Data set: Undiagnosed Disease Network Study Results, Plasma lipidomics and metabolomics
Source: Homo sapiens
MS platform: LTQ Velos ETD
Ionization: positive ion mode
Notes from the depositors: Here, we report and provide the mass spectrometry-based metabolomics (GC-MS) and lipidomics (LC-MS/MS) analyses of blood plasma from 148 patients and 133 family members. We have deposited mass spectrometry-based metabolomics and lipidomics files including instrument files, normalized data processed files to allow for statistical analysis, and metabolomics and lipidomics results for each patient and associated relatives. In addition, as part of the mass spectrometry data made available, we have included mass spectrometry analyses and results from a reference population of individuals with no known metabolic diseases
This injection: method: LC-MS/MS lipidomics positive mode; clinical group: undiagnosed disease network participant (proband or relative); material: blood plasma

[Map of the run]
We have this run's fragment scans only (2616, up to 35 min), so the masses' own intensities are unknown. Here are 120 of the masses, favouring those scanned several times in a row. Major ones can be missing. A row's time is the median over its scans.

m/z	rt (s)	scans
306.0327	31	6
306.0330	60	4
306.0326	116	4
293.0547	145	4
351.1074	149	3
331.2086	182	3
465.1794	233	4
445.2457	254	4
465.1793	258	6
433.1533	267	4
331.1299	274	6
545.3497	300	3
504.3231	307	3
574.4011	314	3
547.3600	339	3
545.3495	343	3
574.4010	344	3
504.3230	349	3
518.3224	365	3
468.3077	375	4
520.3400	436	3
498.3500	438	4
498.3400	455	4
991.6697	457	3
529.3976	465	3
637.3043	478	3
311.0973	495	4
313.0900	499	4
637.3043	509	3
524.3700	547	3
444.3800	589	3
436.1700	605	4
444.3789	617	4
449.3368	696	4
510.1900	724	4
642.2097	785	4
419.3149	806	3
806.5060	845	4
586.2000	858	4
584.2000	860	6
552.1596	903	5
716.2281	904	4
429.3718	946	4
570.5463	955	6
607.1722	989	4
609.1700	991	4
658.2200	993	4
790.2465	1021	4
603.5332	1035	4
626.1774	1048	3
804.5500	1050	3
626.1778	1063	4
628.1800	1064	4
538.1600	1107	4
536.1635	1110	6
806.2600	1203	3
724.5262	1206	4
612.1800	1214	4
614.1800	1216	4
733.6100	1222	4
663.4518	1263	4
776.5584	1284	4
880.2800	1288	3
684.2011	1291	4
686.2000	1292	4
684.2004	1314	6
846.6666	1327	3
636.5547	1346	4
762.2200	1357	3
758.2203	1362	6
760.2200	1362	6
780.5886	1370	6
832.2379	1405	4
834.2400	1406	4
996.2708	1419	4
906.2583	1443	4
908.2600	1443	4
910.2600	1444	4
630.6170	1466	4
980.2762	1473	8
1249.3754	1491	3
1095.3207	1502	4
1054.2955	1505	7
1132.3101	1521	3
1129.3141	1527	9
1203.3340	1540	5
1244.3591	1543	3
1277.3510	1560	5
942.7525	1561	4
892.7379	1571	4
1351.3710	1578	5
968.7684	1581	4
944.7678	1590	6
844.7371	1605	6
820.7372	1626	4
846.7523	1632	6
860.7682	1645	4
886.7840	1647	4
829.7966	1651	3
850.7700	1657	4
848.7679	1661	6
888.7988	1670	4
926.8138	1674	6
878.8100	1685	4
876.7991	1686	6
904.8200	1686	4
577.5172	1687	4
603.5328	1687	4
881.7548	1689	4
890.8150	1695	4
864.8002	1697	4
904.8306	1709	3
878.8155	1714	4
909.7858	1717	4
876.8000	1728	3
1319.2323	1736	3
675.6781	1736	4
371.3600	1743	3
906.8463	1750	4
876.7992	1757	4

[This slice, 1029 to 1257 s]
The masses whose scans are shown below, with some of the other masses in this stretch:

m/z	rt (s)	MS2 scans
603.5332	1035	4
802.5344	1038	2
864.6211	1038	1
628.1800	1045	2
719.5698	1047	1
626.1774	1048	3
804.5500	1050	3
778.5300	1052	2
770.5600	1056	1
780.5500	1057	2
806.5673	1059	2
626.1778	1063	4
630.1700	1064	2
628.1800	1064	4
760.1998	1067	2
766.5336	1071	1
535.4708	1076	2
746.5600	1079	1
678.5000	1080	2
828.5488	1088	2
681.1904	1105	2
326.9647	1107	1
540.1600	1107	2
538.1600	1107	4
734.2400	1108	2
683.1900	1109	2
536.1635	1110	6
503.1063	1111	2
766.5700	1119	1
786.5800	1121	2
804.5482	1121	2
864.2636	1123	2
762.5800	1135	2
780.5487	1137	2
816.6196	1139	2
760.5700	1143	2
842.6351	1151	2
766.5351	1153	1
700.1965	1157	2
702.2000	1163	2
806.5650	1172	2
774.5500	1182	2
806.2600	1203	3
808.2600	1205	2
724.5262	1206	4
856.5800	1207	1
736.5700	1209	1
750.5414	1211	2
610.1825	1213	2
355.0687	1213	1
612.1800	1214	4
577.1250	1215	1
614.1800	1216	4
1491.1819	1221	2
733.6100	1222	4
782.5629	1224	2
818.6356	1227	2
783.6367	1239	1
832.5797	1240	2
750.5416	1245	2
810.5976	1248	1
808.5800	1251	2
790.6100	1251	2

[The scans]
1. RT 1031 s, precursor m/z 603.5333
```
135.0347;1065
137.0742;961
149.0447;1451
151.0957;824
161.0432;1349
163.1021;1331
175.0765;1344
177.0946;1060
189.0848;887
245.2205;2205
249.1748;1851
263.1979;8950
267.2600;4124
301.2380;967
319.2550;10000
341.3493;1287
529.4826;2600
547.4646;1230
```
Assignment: Ion formula probably C39H71O4+. A better scan would help confirm this. Some main peaks are unassigned, so the spectrum may be mixed.

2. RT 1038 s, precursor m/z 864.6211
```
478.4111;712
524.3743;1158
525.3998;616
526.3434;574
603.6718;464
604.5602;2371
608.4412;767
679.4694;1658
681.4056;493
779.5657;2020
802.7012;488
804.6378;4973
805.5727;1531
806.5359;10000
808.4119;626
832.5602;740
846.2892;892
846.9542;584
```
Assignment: Ion formula probably C46H90NO11S+. A better scan would help confirm this.

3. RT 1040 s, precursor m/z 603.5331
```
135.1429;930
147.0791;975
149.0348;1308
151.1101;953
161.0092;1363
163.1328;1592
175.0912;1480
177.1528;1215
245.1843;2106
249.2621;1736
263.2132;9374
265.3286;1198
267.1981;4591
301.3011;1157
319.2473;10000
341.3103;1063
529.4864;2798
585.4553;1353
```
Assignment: Ion formula probably C39H71O4+. Some main peaks are unassigned, so the spectrum may be mixed.

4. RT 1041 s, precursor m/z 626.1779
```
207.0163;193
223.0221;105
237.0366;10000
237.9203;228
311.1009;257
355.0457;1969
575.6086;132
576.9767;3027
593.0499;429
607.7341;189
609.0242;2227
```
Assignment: Reads as siloxane background ion. A better scan would help confirm this. Estimated probability 0.93.

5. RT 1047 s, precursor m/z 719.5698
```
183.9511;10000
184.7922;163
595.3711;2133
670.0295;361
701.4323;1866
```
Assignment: Ion formula probably C39H80N2O7P+. A better scan would help confirm this.

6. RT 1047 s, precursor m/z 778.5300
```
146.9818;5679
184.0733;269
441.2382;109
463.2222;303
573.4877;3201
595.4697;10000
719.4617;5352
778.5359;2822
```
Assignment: Ion formula probably C42H78NNaO8P+. Estimated probability 0.51. Class: Glycerophospholipids.
Fragment ions:
- 146.9818: C2H5NaO4P+
- 573.4877: C37H65O4+
- 719.4617: C39H69NaO8P+ loss of C3H9N
- 778.5359: precursor

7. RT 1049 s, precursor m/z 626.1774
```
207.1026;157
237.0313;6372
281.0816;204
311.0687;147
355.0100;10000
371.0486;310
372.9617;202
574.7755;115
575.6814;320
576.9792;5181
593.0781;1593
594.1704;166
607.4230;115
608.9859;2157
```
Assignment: Reads as siloxane background ion. A better scan would help confirm this. Estimated probability 0.93.

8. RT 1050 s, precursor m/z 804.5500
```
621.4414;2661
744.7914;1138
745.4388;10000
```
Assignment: Composition C44H80NNaO8P+; not identified further. A better scan would help confirm this. Some main peaks are unassigned, so the spectrum may be mixed.

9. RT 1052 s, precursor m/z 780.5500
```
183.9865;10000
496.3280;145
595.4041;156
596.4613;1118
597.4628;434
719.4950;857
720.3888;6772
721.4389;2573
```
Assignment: Ion formula probably C44H79NO8P+. A better scan would help confirm this.

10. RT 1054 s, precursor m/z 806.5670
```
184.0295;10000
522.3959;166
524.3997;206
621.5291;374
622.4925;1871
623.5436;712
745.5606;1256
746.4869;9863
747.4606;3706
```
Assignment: Ion formula probably C46H81NO8P+.

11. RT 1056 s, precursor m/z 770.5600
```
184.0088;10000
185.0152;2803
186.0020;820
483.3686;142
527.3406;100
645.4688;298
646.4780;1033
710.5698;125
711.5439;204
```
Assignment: Ion formula probably C43H79NO8P+. The selected precursor is its M+2 isotope peak.

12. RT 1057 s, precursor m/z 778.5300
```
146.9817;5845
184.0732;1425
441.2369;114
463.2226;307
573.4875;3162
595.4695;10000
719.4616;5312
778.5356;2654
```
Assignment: Ion formula probably C42H78NNaO8P+. Estimated probability 0.51. Class: Glycerophospholipids.
Fragment ions:
- 146.9817: C2H5NaO4P+
- 573.4875: C37H65O4+
- 719.4616: C39H69NaO8P+ loss of C3H9N
- 778.5356: precursor

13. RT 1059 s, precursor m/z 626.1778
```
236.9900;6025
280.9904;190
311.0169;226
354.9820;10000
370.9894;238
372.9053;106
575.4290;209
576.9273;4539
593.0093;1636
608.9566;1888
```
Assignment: Reads as siloxane background ion. A better scan would help confirm this. Estimated probability 0.93.

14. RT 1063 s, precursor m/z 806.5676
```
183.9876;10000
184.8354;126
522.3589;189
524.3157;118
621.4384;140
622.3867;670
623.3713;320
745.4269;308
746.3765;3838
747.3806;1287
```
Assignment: Composition C46H81NO8P+; not identified further. A better scan would help confirm this.

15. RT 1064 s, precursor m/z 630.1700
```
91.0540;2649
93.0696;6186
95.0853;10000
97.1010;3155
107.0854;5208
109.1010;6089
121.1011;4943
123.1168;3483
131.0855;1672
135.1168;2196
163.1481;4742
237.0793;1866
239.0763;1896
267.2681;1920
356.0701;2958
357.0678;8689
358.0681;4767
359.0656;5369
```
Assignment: By mass alone: 163.1481 C12H19+, 135.1168 C10H15+, 131.0855 C10H11+, 123.1168 C9H15+, 121.1011 C9H13+, 109.1010 C8H13+, 107.0854 C8H11+, 97.1010 C7H13+, 95.0853 C7H11+, 93.0696 C7H9+, 91.0540 C7H7+. Commonly read as 91.0540 (benzyl or tropylium), though other structures fit. Ranked ion formulas (unconfirmed): C23H38NO15P2+ 0.38.

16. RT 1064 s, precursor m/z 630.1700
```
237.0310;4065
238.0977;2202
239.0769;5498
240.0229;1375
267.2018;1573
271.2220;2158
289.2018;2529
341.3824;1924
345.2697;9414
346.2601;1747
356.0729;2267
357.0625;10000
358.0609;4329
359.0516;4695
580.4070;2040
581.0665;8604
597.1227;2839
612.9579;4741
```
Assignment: Unknown.

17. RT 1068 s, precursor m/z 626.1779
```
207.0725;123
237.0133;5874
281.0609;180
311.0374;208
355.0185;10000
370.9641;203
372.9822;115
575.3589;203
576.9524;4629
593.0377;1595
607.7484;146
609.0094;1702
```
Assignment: Reads as siloxane background ion. A better scan would help confirm this. Estimated probability 0.93.

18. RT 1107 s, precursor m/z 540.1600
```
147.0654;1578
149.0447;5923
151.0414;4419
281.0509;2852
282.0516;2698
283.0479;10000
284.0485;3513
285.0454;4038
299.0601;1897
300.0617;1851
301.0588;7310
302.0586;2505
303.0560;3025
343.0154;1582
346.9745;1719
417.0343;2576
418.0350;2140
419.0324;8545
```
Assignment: By mass alone: 149.0447 C5H9O5+, 147.0654 C6H11O4+.

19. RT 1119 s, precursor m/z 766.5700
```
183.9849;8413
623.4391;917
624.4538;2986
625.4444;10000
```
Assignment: Ion formula probably C44H81NO7P+. A better scan would help confirm this.

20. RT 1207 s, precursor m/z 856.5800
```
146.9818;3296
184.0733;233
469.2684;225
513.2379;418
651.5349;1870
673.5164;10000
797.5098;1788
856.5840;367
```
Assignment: Tentatively the lipid PC 40:6 (C48H84NO8P, [M+Na]+). Estimated probability 0.61.
Fragment ions:
- 146.9818: C2H5NaO4P+
- 513.2379: C27H39NaO6P+
- 651.5349: C43H71O4+
- 797.5098: C45H75NaO8P+ loss of C3H9N
- 856.5840: precursor

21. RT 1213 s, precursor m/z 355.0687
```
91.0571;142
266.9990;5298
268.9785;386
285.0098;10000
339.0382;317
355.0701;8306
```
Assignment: Reads as siloxane background ion. Estimated probability 0.95.

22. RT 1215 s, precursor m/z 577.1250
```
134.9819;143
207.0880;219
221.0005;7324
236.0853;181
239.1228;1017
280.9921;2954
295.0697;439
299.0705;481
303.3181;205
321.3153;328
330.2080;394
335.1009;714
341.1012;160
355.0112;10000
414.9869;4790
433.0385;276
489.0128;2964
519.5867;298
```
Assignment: Reads as siloxane background ion. A better scan would help confirm this. Estimated probability 0.93.

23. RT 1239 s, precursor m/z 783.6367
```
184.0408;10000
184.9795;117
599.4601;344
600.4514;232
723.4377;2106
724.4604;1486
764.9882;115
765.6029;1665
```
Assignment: Composition C45H88N2O6P+; not identified further. A better scan would help confirm this.

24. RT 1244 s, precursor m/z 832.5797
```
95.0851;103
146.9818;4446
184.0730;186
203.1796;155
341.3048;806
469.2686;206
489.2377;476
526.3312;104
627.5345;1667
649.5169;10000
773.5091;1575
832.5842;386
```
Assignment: Tentatively the lipid PC 38:4 (C46H84NO8P, [M+Na]+). Estimated probability 0.50.
Fragment ions:
- 146.9818: C2H5NaO4P+
- 341.3048: C21H41O3+
- 489.2377: C25H39NaO6P+
- 627.5345: C41H71O4+
- 773.5091: C43H75NaO8P+ loss of C3H9N
- 832.5842: precursor

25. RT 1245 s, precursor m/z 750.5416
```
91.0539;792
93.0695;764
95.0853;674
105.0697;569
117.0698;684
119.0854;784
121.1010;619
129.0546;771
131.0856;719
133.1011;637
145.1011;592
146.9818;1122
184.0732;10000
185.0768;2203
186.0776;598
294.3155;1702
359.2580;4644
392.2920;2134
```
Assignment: Ion formula probably C43H77NO7P+. Estimated probability 0.82. Class: Glycerophospholipids.
Fragment ions:
- 91.0539: C7H7+
- 93.0695: C7H9+
- 95.0853: C7H11+
- 105.0697: C8H9+
- 117.0698: C9H9+
- 119.0854: C9H11+
- 121.1010: C9H13+
- 129.0546: C6H9O3+
- 131.0856: C10H11+
- 133.1011: C10H13+
- 145.1011: C11H13+
- 184.0732: C5H15NO4P+
- 294.3155: C20H40N+
- 359.2580: C23H35O3+
- 392.2920: C20H43NO4P+

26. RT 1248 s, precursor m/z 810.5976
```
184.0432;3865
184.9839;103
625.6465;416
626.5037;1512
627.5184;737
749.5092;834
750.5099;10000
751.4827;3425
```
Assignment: Ion formula probably C46H85NO8P+. A better scan would help confirm this. Some main peaks are unassigned, so the spectrum may be mixed.

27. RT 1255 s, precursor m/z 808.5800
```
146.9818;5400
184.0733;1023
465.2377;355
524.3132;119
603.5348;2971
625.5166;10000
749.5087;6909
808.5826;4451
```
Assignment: Ion formula probably C44H84NNaO8P+. Estimated probability 0.64. Class: Glycerophospholipids.
Fragment ions:
- 146.9818: C2H5NaO4P+
- 603.5348: C39H71O4+
- 749.5087: C41H75NaO8P+ loss of C3H9N
- 808.5826: precursor

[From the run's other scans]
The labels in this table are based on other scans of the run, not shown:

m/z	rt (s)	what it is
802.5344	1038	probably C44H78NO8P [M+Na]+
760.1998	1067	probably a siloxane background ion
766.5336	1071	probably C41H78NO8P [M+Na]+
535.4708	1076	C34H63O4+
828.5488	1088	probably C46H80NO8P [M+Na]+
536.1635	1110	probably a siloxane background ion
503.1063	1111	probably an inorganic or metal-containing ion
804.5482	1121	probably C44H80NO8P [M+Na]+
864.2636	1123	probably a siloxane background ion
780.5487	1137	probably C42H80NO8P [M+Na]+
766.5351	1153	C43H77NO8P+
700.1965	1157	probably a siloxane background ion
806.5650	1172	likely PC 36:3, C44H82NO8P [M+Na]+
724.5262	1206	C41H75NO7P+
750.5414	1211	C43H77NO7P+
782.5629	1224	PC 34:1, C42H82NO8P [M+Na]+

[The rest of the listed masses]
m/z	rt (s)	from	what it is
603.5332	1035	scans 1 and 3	tentatively C39H71O4+ (the spectrum may be mixed)
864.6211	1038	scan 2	tentatively C46H90NO11S+
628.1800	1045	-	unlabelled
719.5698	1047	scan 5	tentatively C39H80N2O7P+
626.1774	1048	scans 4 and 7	probably a siloxane background ion
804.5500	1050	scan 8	probably C44H80NNaO8P+ (the spectrum may be mixed)
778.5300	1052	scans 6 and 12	tentatively C42H78NNaO8P+
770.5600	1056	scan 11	perhaps an isotope peak of C43H79NO8P+
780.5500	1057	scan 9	tentatively C44H79NO8P+
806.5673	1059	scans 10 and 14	tentatively C46H81NO8P+
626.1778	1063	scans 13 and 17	probably a siloxane background ion
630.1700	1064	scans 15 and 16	unlabelled
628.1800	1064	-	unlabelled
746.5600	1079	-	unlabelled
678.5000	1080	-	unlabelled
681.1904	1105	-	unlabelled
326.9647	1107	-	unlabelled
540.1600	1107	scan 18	unlabelled
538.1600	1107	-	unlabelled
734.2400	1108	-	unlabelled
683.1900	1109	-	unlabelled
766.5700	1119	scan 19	tentatively C44H81NO7P+
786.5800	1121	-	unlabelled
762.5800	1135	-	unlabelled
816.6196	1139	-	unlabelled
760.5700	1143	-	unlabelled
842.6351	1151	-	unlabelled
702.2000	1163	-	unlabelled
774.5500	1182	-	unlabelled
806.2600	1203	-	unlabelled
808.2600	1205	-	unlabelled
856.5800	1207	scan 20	tentatively PC 40:6, C48H84NO8P [M+Na]+
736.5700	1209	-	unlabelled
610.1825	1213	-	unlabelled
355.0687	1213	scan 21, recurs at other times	probably a siloxane background ion (perhaps background, or a peak's tail)
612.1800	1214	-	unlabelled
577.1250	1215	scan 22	probably a siloxane background ion
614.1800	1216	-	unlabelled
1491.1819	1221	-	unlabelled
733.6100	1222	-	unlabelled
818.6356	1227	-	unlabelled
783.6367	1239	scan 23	probably C45H88N2O6P+
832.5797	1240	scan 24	tentatively PC 38:4, C46H84NO8P [M+Na]+
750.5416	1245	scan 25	tentatively C43H77NO7P+
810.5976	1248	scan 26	tentatively C46H85NO8P+ (the spectrum may be mixed)
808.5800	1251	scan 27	tentatively C44H84NNaO8P+
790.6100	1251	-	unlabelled